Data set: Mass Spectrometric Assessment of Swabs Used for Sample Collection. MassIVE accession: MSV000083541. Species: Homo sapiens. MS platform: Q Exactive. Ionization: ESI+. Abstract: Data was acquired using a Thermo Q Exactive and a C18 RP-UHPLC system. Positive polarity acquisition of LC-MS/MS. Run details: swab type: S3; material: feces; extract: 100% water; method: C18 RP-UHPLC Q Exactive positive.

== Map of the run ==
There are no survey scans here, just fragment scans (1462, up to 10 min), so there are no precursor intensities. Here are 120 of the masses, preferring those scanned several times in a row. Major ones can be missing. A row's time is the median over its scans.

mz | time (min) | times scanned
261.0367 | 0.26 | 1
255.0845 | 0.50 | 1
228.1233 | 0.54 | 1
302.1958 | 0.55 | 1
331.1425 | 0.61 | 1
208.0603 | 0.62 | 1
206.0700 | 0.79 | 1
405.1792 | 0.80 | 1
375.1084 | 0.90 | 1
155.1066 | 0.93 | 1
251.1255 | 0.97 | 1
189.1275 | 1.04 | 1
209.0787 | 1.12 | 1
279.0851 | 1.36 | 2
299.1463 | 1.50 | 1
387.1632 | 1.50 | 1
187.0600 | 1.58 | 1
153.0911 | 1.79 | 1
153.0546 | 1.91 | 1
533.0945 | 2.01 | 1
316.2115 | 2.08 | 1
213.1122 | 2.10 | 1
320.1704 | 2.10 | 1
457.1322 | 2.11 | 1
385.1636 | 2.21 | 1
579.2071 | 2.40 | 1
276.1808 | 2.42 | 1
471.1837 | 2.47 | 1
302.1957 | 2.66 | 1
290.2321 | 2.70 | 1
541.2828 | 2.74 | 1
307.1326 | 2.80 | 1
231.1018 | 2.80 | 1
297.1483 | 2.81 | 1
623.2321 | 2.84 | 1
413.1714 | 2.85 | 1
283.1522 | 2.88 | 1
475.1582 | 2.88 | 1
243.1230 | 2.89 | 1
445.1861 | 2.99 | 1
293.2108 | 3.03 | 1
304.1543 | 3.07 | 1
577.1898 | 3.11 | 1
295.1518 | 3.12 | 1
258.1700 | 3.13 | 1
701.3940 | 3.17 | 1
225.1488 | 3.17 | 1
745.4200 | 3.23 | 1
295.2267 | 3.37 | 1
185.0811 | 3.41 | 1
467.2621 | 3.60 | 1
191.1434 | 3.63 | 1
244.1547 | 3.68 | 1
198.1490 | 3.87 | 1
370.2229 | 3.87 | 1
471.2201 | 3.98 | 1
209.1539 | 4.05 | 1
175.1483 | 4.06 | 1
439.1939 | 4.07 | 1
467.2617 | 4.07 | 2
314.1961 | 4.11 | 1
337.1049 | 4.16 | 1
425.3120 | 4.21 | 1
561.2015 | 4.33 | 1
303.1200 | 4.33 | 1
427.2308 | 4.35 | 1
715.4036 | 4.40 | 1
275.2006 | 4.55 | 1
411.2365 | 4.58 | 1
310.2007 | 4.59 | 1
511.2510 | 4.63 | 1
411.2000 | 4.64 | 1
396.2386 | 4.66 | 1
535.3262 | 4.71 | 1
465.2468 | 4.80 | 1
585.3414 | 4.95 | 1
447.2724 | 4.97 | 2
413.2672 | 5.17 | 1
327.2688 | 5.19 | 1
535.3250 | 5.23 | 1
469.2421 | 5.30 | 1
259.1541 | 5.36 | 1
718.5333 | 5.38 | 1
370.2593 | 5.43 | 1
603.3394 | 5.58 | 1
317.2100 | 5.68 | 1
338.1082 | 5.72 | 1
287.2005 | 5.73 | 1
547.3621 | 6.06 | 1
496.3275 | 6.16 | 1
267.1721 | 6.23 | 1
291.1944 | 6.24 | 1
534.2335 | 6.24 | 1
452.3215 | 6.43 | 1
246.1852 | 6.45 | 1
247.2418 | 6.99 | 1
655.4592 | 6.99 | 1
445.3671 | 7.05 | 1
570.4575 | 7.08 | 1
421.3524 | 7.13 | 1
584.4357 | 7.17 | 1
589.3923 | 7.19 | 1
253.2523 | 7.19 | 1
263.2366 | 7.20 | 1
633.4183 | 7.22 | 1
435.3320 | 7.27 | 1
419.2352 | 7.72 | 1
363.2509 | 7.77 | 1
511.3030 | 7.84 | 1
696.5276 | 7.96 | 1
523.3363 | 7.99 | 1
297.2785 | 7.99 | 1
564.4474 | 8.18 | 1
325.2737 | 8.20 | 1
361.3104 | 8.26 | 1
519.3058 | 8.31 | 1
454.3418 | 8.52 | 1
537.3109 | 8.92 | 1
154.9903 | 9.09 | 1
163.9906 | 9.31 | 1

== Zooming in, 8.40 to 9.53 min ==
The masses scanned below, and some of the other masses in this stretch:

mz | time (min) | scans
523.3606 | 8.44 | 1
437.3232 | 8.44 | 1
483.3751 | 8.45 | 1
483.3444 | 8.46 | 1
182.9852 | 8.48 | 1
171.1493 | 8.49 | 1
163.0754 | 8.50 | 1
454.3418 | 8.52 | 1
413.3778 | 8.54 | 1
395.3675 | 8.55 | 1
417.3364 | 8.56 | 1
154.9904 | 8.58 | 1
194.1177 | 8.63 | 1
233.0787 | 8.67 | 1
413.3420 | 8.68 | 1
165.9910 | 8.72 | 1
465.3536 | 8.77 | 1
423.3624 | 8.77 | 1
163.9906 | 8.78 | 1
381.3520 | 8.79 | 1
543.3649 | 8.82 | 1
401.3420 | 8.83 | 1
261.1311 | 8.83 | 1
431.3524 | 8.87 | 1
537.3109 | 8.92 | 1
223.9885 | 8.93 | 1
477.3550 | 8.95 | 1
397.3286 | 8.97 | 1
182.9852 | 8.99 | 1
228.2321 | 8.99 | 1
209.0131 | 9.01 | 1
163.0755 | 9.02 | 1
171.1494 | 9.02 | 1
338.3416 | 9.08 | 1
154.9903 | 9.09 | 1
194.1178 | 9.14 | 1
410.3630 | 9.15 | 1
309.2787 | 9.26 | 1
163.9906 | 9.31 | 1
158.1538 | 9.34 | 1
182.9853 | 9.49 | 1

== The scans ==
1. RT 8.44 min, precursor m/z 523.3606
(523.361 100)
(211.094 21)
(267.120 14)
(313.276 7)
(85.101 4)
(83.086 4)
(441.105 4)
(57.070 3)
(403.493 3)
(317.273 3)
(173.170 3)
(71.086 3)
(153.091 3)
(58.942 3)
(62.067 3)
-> Best ion formula, uncertain: C28H52NaO7+. (p = 0.76).
Fragment ions:
m/z 57.070 C4H9+
m/z 71.086 C5H11+
m/z 83.086 C6H11+
m/z 85.101 C6H13+
m/z 153.091 C9H13O2+
m/z 211.094 C9H16NaO4+
m/z 267.120 C12H20NaO5+
m/z 523.361 precursor

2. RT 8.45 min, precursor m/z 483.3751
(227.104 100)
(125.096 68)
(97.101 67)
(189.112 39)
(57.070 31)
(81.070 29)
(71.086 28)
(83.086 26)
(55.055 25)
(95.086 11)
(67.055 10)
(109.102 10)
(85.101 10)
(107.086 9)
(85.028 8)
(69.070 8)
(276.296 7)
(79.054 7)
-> Low-mass fragments fit 125.096 C8H13O+, 109.102 C8H13+, 107.086 C8H11+, 97.101 C7H13+, 95.086 C7H11+, 85.101 C6H13+, 85.028 C4H5O2+, 83.086 C6H11+, 81.070 C6H9+, 79.054 C6H7+, 71.086 C5H11+, 69.070 C5H9+, 67.055 C5H7+, 57.070 C4H9+, 55.055 C4H7+. No formula scored well. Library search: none.

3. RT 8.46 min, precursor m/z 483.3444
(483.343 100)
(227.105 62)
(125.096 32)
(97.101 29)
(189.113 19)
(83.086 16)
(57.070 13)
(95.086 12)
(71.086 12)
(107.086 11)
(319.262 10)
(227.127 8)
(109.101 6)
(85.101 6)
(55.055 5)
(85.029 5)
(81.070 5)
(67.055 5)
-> Best ion formula, uncertain: C29H48NaO4+. Another ion of the same compound would help confirm this. (p = 0.86).
Fragment ions:
m/z 55.055 C4H7+
m/z 57.070 C4H9+
m/z 67.055 C5H7+
m/z 71.086 C5H11+
m/z 81.070 C6H9+
m/z 83.086 C6H11+
m/z 85.029 C4H5O2+
m/z 85.101 C6H13+
m/z 95.086 C7H11+
m/z 97.101 C7H13+
m/z 107.086 C8H11+
m/z 109.101 C8H13+
m/z 125.096 C8H13O+
m/z 189.113 C9H17O4+
m/z 227.105 C13H16NaO2+
m/z 319.262 C19H36NaO2+ loss of C10H12O2
m/z 483.343 precursor

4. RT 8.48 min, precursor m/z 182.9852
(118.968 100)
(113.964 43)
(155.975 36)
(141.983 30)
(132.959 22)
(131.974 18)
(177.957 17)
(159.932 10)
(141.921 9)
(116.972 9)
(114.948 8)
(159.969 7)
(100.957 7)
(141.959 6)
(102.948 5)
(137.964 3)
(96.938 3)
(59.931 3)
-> Likely inorganic or metal-containing ion. (p = 0.80)

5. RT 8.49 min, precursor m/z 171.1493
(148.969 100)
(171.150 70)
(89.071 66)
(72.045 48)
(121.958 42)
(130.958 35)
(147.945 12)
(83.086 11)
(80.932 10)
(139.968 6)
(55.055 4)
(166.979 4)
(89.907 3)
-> C9H19N2O+; most likely C9H18N2O as [M+H]+. No structure assigned.

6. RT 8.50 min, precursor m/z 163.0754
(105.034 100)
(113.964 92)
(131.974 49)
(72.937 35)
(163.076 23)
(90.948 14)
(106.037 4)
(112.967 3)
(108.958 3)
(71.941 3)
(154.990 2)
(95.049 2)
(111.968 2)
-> Composition C10H11O2+; not identified further. May be an in-source fragment. Much of the strong signal is not assigned to this ion.

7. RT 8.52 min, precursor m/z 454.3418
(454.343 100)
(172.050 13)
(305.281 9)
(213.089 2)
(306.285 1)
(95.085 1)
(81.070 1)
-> Low-mass fragments fit 95.085 C7H11+, 81.070 C6H9+. No formula scored well. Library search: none.

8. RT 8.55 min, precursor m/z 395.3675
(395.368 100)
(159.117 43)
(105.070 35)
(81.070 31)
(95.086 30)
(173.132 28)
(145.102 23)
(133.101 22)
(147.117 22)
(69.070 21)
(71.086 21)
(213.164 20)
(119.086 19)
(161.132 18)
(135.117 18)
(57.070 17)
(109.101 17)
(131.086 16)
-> C29H47+; most likely C29H50O2 as [M+H-2H2O]+. No structure assigned. (p = 0.86). Class: Steroids and steroid derivatives.
Fragment ions:
m/z 57.070 C4H9+
m/z 69.070 C5H9+
m/z 71.086 C5H11+
m/z 81.070 C6H9+
m/z 95.086 C7H11+
m/z 105.070 C8H9+
m/z 109.101 C8H13+
m/z 119.086 C9H11+
m/z 131.086 C10H11+
m/z 133.101 C10H13+
m/z 135.117 C10H15+
m/z 145.102 C11H13+
m/z 147.117 C11H15+
m/z 159.117 C12H15+
m/z 161.132 C12H17+
m/z 173.132 C13H17+
m/z 213.164 C16H21+ loss of C13H26
m/z 395.368 precursor

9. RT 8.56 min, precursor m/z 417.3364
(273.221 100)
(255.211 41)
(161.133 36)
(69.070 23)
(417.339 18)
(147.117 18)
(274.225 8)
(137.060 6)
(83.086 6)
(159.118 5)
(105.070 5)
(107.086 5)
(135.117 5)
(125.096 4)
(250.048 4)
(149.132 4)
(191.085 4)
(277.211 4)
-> Level 3: C27H44O3 | [M+H]+ | Tigogenin or isomer | C1CC2C(CCC3(C)C2CC2OC4(CCC(C)CO4)C(C)C23)C2(C)CCC(O)CC12. Class: Lipids and lipid-like molecules / Prenol lipids.
Fragment ions:
m/z 69.070 C5H9+
m/z 105.070 C8H9+
m/z 125.096 C8H13O+
m/z 135.117 C10H15+
m/z 147.117 C11H15+
m/z 159.118 C12H15+
m/z 161.133 C12H17+
m/z 255.211 C19H27+ loss of C8H18O3
m/z 273.221 C19H29O+ loss of C8H16O2
m/z 417.339 precursor

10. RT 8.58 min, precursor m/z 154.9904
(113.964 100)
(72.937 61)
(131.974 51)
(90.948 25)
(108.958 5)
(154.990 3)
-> Likely inorganic or metal-containing ion. (p = 0.80)

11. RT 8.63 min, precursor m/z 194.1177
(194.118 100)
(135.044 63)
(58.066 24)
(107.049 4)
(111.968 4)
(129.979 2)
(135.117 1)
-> [M]+ of C11H16NO2; a weak lead is (4-carboxyphenyl)methyl-trimethylazanium, C[N+](C)(C)Cc1ccc(C(=O)O)cc1 or something close to it. (p = 0.52).
Chance of each structure for C11H16NO2 [M]+:
(4-carboxyphenyl)methyl-trimethylazanium, C[N+](C)(C)Cc1ccc(C(=O)O)cc1: 0.49
(3-carboxyphenyl)methyl-trimethylazanium, C[N+](C)(C)Cc1cccc(C(=O)O)c1: 0.06
something else: 0.45
Fragment ions:
m/z 58.066 C3H8N+ loss of C8H8O2
m/z 107.049 C7H7O+ loss of C4H9NO
m/z 135.044 C8H7O2+ loss of C3H9N
m/z 194.118 precursor

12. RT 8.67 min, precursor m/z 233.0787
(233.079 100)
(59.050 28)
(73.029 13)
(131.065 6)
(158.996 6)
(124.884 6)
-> Best ion formula, uncertain: C11H14NaO4+. (p = 0.62).
Chance of each structure for C11H14O4 [M+Na]+:
2-methoxyethyl 2-phenoxyacetate, COCCOC(=O)COc1ccccc1: 0.14
something else: 0.86
Fragment ions:
m/z 59.050 C3H7O+ loss of C8H7NaO3
m/z 73.029 C3H5O2+ loss of C8H9NaO2
m/z 233.079 precursor

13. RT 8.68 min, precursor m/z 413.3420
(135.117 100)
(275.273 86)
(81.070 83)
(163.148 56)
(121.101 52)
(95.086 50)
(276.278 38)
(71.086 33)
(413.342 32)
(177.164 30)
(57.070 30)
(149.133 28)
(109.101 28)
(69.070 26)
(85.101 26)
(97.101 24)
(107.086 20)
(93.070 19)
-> Composition C28H45O2+; not identified further. (p = 0.96).
Fragment ions:
m/z 57.070 C4H9+
m/z 69.070 C5H9+
m/z 71.086 C5H11+
m/z 81.070 C6H9+
m/z 85.101 C6H13+
m/z 93.070 C7H9+
m/z 95.086 C7H11+
m/z 97.101 C7H13+
m/z 107.086 C8H11+
m/z 109.101 C8H13+
m/z 121.101 C9H13+
m/z 135.117 C10H15+
m/z 149.133 C11H17+
m/z 163.148 C12H19+
m/z 177.164 C13H21+
m/z 275.273 C20H35+ loss of C8H10O2
m/z 413.342 precursor

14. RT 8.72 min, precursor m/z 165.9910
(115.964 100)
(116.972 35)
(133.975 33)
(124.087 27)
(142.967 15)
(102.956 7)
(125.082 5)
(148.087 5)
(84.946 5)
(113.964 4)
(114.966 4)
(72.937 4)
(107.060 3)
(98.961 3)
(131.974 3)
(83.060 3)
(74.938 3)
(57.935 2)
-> Likely inorganic or metal-containing ion. (p = 0.80)

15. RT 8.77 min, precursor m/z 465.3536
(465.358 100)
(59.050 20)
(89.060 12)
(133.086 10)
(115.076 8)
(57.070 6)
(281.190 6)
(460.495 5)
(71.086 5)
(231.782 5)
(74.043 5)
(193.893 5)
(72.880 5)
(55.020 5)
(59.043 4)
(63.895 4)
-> Low-mass fragments fit 133.086 C6H13O3+, 115.076 C6H11O2+, 89.060 C4H9O2+, 71.086 C5H11+, 59.050 C3H7O+, 57.070 C4H9+. Often a marker: 133.086 (polyethylene glycol unit), 89.060 (polyethylene glycol unit); isomers are possible. Formula candidates: C23H49N2O7+, score 0.20. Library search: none.

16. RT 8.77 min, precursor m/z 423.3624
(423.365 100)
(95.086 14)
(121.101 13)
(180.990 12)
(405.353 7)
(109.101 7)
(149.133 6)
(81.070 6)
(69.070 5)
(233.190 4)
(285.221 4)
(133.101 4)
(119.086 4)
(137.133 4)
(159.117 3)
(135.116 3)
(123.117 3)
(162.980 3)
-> Best ion formula, uncertain: C30H47O+. (p = 0.90).
Fragment ions:
m/z 69.070 C5H9+
m/z 81.070 C6H9+
m/z 95.086 C7H11+
m/z 109.101 C8H13+
m/z 119.086 C9H11+
m/z 121.101 C9H13+
m/z 123.117 C9H15+
m/z 133.101 C10H13+
m/z 137.133 C10H17+
m/z 149.133 C11H17+
m/z 159.117 C12H15+
m/z 233.190 C16H25O+ loss of C14H22
m/z 285.221 C20H29O+ loss of C10H18
m/z 405.353 C30H45+ loss of H2O
m/z 423.365 precursor

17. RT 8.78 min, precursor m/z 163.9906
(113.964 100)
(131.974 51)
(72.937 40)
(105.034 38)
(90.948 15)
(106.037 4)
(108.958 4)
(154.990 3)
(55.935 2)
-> Likely inorganic or metal-containing ion. (p = 0.80)

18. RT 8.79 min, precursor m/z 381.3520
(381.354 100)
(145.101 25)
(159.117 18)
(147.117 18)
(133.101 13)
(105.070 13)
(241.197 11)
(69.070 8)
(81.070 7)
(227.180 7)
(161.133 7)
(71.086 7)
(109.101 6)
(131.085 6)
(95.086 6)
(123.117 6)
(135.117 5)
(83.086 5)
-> Best ion formula, uncertain: C28H45+. (p = 0.63).
Fragment ions:
m/z 69.070 C5H9+
m/z 71.086 C5H11+
m/z 81.070 C6H9+
m/z 83.086 C6H11+
m/z 95.086 C7H11+
m/z 105.070 C8H9+
m/z 109.101 C8H13+
m/z 123.117 C9H15+
m/z 131.085 C10H11+
m/z 133.101 C10H13+
m/z 135.117 C10H15+
m/z 145.101 C11H13+
m/z 147.117 C11H15+
m/z 159.117 C12H15+
m/z 161.133 C12H17+
m/z 227.180 C17H23+ loss of C11H22
m/z 381.354 precursor

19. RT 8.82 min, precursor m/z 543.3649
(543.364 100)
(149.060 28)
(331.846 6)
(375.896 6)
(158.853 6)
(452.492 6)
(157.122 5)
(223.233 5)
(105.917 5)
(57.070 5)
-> Best ion formula, uncertain: C31H52NaO6+. Another ion of the same compound would help confirm this. (p = 0.79).
Fragment ions:
m/z 57.070 C4H9+
m/z 149.060 C9H9O2+
m/z 157.122 C9H17O2+
m/z 543.364 precursor

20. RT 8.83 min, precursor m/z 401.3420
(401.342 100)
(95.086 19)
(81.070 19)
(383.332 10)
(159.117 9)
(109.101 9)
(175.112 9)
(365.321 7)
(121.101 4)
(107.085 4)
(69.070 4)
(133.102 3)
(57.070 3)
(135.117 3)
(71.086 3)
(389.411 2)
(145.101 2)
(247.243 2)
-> C27H44O2, [M+H]+: 7-Oxocholesterol or an isomer (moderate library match). CC(C)CCCC(C)C1CCC2C3C(=O)C=C4CC(O)CCC4(C)C3CCC12C. Belongs to Lipids and lipid-like molecules > Steroids and steroid derivatives.
Fragment ions:
m/z 57.070 C4H9+
m/z 69.070 C5H9+
m/z 71.086 C5H11+
m/z 81.070 C6H9+
m/z 95.086 C7H11+
m/z 107.085 C8H11+
m/z 109.101 C8H13+
m/z 121.101 C9H13+
m/z 133.102 C10H13+
m/z 135.117 C10H15+
m/z 145.101 C11H13+
m/z 159.117 C12H15+
m/z 175.112 C12H15O+
m/z 247.243 C18H31+ loss of C9H14O2
m/z 365.321 C27H41+ loss of 2 H2O
m/z 383.332 C27H43O+ loss of H2O
m/z 401.342 precursor

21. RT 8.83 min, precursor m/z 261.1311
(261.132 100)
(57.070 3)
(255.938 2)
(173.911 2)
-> Best ion formula, uncertain: C10H22NaO6+. Another ion of the same compound would help confirm this.

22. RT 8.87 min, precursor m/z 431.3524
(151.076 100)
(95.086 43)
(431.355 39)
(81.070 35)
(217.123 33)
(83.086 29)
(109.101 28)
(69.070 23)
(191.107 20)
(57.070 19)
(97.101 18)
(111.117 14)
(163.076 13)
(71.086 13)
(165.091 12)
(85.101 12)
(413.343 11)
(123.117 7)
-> Composition C28H47O3+; not identified further. (p = 1.00). Class: Prenol lipids.
Fragment ions:
m/z 57.070 C4H9+
m/z 69.070 C5H9+
m/z 71.086 C5H11+
m/z 81.070 C6H9+
m/z 83.086 C6H11+
m/z 85.101 C6H13+
m/z 95.086 C7H11+
m/z 97.101 C7H13+
m/z 109.101 C8H13+
m/z 111.117 C8H15+
m/z 123.117 C9H15+
m/z 151.076 C9H11O2+
m/z 163.076 C10H11O2+
m/z 165.091 C10H13O2+
m/z 191.107 C12H15O2+
m/z 217.123 C14H17O2+
m/z 413.343 C28H45O2+ loss of H2O
m/z 431.355 precursor

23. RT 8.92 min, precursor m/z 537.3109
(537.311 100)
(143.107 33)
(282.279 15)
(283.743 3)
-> Best ion formula, uncertain: C31H47NaO4P+. Another ion of the same compound would help confirm this.

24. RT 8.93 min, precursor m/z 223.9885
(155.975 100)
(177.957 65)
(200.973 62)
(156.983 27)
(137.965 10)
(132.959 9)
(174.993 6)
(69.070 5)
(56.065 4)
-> Likely inorganic or metal-containing ion. (p = 0.80)

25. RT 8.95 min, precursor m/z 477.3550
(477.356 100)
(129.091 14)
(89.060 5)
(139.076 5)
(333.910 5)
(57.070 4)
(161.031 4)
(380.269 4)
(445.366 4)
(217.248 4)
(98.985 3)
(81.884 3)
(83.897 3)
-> Low-mass fragments fit 129.091 C7H13O2+, 89.060 C4H9O2+, 57.070 C4H9+. Often a marker: 89.060 (polyethylene glycol unit); isomers are possible. No formula scored well. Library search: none.

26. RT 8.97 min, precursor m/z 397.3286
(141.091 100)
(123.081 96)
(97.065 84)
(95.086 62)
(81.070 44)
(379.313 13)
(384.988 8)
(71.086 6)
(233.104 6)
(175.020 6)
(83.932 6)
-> Low-mass fragments fit 141.091 C8H13O2+, 123.081 C8H11O+, 97.065 C6H9O+, 95.086 C7H11+, 81.070 C6H9+, 71.086 C5H11+. Formula candidates: C22H46NaO4+, score 0.20. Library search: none.

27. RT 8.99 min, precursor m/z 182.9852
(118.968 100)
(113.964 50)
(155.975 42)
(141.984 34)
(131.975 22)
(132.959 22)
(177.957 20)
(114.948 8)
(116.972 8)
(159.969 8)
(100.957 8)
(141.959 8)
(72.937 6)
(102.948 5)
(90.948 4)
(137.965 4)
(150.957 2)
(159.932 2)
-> Likely inorganic or metal-containing ion. (p = 0.80)

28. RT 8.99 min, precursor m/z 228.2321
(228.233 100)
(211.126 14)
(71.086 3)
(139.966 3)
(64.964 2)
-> Best ion formula, uncertain: C14H30NO+. A better scan would help confirm this.

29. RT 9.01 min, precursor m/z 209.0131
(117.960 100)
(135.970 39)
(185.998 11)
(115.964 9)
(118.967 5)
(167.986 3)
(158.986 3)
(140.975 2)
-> Likely inorganic or metal-containing ion. (p = 0.80)

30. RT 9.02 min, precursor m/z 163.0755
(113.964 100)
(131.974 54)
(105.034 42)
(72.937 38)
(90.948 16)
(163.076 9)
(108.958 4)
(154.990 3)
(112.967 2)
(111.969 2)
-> Composition C10H11O2+; not identified further. Much of the strong signal is not assigned to this ion.

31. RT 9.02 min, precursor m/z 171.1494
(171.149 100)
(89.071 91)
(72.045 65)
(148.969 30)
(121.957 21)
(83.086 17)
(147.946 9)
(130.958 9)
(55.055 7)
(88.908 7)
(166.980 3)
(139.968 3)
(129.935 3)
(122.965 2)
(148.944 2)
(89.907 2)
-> C9H19N2O+; most likely C9H18N2O as [M+H]+. No structure assigned. (p = 0.91).
Chance of each structure for C9H18N2O [M+H]+:
3-Cyclohexyl-1,1-dimethylurea, CN(C)C(=O)NC1CCCCC1: 0.30
something else: 0.70
Fragment ions:
m/z 55.055 C4H7+ loss of C5H12N2O
m/z 72.045 C3H6NO+ loss of C6H13N
m/z 83.086 C6H11+ loss of C3H8N2O
m/z 89.071 C3H9N2O+ loss of C6H10
m/z 171.149 precursor

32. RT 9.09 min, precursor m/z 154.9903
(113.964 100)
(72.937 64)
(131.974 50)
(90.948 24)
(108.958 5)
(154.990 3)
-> Likely inorganic or metal-containing ion. (p = 0.80)

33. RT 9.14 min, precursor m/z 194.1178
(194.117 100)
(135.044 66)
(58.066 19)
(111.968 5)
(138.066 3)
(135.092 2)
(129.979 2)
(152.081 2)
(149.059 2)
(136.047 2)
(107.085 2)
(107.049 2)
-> [M]+ of C11H16NO2; a weak lead is (4-carboxyphenyl)methyl-trimethylazanium, C[N+](C)(C)Cc1ccc(C(=O)O)cc1 or something close to it. (p = 0.52).
Chance of each structure for C11H16NO2 [M]+:
(4-carboxyphenyl)methyl-trimethylazanium, C[N+](C)(C)Cc1ccc(C(=O)O)cc1: 0.48
(3-carboxyphenyl)methyl-trimethylazanium, C[N+](C)(C)Cc1cccc(C(=O)O)c1: 0.06
something else: 0.46
Fragment ions:
m/z 58.066 C3H8N+ loss of C8H8O2
m/z 135.044 C8H7O2+ loss of C3H9N
m/z 194.117 precursor

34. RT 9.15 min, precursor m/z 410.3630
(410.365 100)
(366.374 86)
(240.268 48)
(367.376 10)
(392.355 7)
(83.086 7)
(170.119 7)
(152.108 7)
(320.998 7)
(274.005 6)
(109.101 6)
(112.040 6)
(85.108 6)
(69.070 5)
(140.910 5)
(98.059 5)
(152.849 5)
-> Composition C25H48NO3+; not identified further. (p = 0.91).
Fragment ions:
m/z 69.070 C5H9+
m/z 83.086 C6H11+
m/z 98.059 C5H8NO+
m/z 109.101 C8H13+
m/z 112.040 C5H6NO2+
m/z 152.108 C9H14NO+
m/z 170.119 C9H16NO2+
m/z 240.268 C16H34N+ loss of C9H14O3
m/z 366.374 C24H48NO+ loss of CO2
m/z 410.365 precursor

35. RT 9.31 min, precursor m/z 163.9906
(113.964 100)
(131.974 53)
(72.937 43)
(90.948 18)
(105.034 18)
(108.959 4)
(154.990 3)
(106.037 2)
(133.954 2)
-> Likely inorganic or metal-containing ion. (p = 0.80)

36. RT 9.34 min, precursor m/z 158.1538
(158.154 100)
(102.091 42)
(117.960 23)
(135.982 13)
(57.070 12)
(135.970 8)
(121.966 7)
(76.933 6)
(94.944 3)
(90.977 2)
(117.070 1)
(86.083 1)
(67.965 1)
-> C9H20NO+; most likely C9H19NO as [M+H]+. No structure assigned.

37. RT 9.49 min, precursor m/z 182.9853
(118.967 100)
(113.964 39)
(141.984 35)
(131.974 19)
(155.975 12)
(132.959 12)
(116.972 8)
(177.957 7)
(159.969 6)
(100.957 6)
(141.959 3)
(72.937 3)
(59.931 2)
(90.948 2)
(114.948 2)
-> Likely inorganic or metal-containing ion. (p = 0.80)

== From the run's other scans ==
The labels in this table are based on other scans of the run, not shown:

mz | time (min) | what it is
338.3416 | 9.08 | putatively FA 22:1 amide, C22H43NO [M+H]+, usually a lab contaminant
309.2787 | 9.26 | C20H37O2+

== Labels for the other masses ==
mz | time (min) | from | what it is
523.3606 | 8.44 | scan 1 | tentatively C28H52NaO7+
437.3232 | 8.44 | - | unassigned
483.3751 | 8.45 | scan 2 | unassigned
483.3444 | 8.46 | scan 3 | tentatively C29H48NaO4+
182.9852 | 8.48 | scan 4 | probably an inorganic or metal-containing ion
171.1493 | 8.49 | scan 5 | probably C9H18N2O [M+H]+
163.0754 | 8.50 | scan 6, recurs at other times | probably C10H11O2+ (the spectrum may be mixed) (perhaps background, or a peak's tail)
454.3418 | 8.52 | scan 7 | unassigned
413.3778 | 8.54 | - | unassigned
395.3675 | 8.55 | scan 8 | probably C29H50O2 [M+H-2H2O]+
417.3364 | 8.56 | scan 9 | tentatively Tigogenin or an isomer, C27H44O3 [M+H]+
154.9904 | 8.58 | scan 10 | probably an inorganic or metal-containing ion
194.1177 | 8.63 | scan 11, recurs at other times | tentatively (4-carboxyphenyl)methyl-trimethylazanium or an isomer, C11H16NO2 [M]+, usually a lab contaminant (perhaps background, or a peak's tail)
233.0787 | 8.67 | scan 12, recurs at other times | tentatively C11H14NaO4+ (perhaps background, or a peak's tail)
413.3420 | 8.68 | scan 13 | C28H45O2+
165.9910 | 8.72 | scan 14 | probably an inorganic or metal-containing ion
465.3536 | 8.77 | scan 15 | unassigned
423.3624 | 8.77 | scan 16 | tentatively C30H47O+
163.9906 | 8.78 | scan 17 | probably an inorganic or metal-containing ion
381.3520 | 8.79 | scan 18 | tentatively C28H45+
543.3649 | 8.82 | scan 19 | tentatively C31H52NaO6+
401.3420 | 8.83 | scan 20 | tentatively 7-Oxocholesterol or an isomer, C27H44O2 [M+H]+
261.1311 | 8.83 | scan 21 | tentatively C10H22NaO6+
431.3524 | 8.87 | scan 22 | C28H47O3+
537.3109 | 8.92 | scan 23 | tentatively C31H47NaO4P+
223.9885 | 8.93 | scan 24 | probably an inorganic or metal-containing ion
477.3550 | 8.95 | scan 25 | unassigned
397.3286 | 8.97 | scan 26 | unassigned
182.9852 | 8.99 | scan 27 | probably an inorganic or metal-containing ion
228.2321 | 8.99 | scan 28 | tentatively C14H30NO+
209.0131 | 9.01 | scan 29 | probably an inorganic or metal-containing ion
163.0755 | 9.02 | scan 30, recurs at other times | probably C10H11O2+ (the spectrum may be mixed) (perhaps background, or a peak's tail)
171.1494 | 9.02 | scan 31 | probably C9H18N2O [M+H]+
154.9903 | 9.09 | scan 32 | probably an inorganic or metal-containing ion
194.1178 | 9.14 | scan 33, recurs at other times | tentatively (4-carboxyphenyl)methyl-trimethylazanium or an isomer, C11H16NO2 [M]+, usually a lab contaminant (perhaps background, or a peak's tail)
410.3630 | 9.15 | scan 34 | C25H48NO3+
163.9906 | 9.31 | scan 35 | probably an inorganic or metal-containing ion
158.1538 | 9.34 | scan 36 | probably C9H19NO [M+H]+
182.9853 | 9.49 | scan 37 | probably an inorganic or metal-containing ion